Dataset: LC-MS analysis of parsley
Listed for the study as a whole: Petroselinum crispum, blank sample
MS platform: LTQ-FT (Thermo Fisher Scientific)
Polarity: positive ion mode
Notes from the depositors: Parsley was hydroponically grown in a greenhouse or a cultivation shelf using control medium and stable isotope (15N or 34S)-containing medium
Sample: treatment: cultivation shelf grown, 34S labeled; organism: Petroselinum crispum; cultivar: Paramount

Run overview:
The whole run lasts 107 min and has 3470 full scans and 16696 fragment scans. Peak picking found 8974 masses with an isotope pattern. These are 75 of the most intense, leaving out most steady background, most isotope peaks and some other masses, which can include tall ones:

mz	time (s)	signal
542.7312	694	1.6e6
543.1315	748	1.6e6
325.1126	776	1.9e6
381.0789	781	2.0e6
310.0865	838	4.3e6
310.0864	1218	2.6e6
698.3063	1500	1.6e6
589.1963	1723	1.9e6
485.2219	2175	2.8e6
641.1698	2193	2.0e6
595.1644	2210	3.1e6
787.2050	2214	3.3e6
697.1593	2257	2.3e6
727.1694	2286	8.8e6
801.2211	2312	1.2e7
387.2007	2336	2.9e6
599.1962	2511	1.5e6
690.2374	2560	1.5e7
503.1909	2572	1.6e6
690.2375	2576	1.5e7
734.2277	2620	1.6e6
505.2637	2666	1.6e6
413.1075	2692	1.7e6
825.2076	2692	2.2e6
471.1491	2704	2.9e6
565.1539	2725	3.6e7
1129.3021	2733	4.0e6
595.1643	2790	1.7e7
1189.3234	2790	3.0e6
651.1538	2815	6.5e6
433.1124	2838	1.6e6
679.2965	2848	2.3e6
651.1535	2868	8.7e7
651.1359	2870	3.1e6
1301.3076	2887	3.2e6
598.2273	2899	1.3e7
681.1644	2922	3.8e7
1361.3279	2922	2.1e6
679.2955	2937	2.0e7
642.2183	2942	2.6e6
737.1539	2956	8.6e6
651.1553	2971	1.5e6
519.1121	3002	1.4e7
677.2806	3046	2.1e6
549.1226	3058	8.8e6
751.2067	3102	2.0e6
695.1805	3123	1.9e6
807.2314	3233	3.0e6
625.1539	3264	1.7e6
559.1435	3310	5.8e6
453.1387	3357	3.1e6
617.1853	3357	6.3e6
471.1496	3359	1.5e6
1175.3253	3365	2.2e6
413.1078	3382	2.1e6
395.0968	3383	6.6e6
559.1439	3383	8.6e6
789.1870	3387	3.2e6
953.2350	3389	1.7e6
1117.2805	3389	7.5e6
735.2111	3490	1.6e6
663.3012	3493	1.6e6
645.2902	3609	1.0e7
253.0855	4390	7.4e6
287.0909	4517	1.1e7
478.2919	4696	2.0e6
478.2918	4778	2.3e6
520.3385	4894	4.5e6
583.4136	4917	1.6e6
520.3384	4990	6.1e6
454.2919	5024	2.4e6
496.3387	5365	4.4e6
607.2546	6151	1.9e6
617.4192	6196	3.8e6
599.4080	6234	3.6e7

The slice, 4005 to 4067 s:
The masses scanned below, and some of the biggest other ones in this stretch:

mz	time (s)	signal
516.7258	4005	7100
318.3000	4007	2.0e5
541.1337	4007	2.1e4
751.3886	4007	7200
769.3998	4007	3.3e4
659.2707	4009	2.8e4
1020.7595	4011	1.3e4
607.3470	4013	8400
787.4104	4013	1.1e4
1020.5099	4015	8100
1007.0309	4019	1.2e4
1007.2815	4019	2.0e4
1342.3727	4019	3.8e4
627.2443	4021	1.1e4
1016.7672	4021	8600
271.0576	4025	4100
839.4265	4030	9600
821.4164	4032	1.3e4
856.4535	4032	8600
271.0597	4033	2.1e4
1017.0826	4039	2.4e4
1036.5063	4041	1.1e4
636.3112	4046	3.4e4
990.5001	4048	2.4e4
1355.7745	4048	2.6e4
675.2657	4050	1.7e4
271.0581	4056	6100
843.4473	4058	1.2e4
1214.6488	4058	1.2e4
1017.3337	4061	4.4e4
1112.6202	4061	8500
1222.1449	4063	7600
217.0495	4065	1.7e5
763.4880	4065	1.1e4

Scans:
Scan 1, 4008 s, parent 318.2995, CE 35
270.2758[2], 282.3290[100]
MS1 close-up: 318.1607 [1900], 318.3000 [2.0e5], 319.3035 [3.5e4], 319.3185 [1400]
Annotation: Best ion formula, uncertain: C18H40NO3+. A better scan would help confirm this. Some main peaks are unassigned, so the spectrum may be mixed.

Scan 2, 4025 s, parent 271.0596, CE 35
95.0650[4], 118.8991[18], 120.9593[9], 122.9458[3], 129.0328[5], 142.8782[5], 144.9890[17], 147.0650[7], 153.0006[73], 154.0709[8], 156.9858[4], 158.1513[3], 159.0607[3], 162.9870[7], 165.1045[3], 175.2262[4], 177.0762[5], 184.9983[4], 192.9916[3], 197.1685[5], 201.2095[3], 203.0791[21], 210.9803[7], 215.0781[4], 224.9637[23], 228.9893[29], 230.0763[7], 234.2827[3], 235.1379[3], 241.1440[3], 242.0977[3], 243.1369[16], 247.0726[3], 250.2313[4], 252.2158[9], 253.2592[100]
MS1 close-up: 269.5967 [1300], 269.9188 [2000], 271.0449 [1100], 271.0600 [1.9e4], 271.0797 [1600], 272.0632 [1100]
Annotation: Best ion formula, uncertain: C15H11O5+. May be an in-source fragment. Some main peaks are unassigned, so the spectrum may be mixed.

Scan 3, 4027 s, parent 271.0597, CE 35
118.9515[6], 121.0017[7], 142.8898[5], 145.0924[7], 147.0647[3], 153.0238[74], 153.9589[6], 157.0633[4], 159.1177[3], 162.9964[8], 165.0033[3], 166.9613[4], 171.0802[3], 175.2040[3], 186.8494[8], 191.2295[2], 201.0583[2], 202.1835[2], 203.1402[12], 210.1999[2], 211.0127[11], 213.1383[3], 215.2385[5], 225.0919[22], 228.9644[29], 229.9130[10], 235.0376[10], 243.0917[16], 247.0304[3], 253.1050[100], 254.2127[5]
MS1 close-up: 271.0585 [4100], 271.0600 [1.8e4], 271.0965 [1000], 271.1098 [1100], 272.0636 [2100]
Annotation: Ion formula C15H11O5+; adduct and structure open. May be an in-source fragment. Some main peaks are unassigned, so the spectrum may be mixed.

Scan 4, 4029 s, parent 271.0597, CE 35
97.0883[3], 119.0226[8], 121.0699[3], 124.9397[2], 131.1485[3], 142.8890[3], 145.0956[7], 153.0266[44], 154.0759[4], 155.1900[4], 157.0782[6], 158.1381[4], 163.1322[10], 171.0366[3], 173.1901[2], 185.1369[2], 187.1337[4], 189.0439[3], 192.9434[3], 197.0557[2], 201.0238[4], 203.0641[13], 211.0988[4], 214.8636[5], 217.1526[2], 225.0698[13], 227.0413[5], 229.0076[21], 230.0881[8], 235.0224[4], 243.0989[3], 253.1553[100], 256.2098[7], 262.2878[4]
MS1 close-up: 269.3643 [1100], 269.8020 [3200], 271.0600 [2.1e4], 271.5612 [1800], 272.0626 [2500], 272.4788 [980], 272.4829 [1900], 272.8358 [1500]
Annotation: Ion formula C15H11O5+; adduct and structure open. May be an in-source fragment. Some main peaks are unassigned, so the spectrum may be mixed.

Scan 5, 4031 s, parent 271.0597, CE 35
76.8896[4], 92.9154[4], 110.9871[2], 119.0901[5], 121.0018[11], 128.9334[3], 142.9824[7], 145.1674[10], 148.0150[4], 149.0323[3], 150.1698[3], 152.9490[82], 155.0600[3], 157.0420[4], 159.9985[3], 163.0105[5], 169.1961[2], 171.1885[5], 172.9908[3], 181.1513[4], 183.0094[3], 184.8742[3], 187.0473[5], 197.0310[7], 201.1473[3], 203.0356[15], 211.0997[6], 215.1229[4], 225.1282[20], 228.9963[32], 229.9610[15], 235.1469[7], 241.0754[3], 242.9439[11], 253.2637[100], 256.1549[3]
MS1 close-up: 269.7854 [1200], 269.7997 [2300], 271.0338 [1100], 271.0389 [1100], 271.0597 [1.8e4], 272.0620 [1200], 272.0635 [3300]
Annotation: Ion formula C15H11O5+; adduct and structure open. May be an in-source fragment. Some main peaks are unassigned, so the spectrum may be mixed.

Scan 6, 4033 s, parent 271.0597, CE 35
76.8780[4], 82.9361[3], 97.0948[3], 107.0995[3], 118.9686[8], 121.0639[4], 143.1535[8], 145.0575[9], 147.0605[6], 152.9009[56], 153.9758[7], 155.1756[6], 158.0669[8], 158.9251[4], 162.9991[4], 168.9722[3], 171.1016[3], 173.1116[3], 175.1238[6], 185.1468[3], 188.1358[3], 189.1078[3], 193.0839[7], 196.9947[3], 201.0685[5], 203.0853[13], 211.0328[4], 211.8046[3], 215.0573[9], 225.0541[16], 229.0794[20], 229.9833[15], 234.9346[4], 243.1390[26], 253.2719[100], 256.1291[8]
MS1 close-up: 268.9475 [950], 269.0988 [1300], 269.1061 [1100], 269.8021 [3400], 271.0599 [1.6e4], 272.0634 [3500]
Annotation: Best ion formula, uncertain: C15H11O5+. Some main peaks are unassigned, so the spectrum may be mixed.

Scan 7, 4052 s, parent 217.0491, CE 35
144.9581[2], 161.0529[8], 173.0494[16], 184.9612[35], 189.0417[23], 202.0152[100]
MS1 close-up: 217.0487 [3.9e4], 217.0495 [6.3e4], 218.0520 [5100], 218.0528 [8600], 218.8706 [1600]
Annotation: Ion formula C12H9O4+; adduct and structure open. A better scan would help confirm this. Some main peaks are unassigned, so the spectrum may be mixed.

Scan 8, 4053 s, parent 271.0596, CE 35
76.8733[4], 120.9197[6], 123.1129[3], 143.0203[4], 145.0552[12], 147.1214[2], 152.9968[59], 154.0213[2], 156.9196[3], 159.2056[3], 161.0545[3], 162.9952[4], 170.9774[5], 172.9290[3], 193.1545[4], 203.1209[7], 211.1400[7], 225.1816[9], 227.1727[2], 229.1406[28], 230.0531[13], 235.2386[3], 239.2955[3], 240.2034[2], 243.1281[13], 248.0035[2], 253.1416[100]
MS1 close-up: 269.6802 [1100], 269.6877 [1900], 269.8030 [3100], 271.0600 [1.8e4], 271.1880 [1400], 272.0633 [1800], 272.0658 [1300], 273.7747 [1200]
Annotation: Ion formula C15H11O5+; adduct and structure open. May be an in-source fragment. Some main peaks are unassigned, so the spectrum may be mixed.

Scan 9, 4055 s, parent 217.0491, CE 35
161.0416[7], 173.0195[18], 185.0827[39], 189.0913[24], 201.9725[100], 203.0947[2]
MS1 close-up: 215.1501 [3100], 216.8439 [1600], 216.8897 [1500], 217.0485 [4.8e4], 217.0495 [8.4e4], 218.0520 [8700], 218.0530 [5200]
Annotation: Ion formula C12H9O4+; adduct and structure open. A better scan would help confirm this. Some main peaks are unassigned, so the spectrum may be mixed.

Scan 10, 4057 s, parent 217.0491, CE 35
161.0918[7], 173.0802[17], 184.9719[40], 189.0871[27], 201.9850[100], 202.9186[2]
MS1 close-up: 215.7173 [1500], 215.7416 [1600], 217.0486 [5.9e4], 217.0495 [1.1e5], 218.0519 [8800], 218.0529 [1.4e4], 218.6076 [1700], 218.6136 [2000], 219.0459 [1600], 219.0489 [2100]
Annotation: Ion formula C12H9O4+; adduct and structure open. A better scan would help confirm this. Some main peaks are unassigned, so the spectrum may be mixed.

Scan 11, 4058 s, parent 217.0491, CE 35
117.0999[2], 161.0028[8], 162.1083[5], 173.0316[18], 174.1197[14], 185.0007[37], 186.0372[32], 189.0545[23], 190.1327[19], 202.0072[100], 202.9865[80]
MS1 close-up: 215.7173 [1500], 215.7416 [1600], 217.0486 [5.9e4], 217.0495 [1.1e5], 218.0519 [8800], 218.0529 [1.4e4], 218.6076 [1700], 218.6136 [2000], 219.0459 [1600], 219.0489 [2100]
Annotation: Ion formula C12H9O4+; adduct and structure open. A better scan would help confirm this. Some main peaks are unassigned, so the spectrum may be mixed.

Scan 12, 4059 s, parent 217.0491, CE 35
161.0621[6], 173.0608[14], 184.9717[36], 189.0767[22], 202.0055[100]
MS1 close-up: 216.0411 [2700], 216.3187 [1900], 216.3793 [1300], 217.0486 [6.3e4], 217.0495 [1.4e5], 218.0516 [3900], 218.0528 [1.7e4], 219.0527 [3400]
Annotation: Ion formula C12H9O4+; adduct and structure open. A better scan would help confirm this. Some main peaks are unassigned, so the spectrum may be mixed.

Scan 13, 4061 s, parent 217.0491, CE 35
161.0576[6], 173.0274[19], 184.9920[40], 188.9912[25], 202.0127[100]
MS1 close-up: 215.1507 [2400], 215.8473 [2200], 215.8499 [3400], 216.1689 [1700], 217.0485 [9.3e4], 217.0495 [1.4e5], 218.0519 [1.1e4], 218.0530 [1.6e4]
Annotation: Ion formula C12H9O4+; adduct and structure open. A better scan would help confirm this. Some main peaks are unassigned, so the spectrum may be mixed.

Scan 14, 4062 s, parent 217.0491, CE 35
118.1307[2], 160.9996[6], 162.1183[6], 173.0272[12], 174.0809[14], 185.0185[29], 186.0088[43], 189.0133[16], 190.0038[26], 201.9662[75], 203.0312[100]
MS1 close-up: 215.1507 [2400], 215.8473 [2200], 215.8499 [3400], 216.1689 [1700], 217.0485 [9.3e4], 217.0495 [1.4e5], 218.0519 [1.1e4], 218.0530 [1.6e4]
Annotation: Ion formula C12H9O4+; adduct and structure open. A better scan would help confirm this. Some main peaks are unassigned, so the spectrum may be mixed.

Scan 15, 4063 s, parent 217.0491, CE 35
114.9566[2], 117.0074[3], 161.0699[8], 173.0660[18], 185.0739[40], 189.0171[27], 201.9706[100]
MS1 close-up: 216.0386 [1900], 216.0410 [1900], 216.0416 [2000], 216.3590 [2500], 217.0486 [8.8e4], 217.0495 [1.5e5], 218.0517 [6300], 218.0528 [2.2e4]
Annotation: Ion formula C12H9O4+; adduct and structure open. A better scan would help confirm this. Some main peaks are unassigned, so the spectrum may be mixed.

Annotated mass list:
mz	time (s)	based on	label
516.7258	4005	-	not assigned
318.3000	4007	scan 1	tentatively C18H40NO3+ (the spectrum may be mixed)
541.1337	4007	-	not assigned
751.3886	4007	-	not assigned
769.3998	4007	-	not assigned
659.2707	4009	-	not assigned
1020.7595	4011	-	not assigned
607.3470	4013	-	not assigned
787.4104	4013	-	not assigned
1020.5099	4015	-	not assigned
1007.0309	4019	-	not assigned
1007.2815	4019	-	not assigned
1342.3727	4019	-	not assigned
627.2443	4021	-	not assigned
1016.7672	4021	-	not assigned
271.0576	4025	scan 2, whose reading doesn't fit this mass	not assigned
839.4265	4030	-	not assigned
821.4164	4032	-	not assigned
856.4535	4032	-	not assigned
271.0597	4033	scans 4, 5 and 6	probably C15H11O5+ (the spectrum may be mixed)
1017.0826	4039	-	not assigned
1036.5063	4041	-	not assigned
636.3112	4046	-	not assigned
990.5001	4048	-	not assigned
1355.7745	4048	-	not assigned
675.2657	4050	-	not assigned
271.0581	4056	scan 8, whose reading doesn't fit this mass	not assigned
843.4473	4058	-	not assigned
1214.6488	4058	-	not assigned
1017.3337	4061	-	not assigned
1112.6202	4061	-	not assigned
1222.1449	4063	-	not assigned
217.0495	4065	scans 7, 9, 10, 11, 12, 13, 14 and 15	probably C12H9O4+ (the spectrum may be mixed)
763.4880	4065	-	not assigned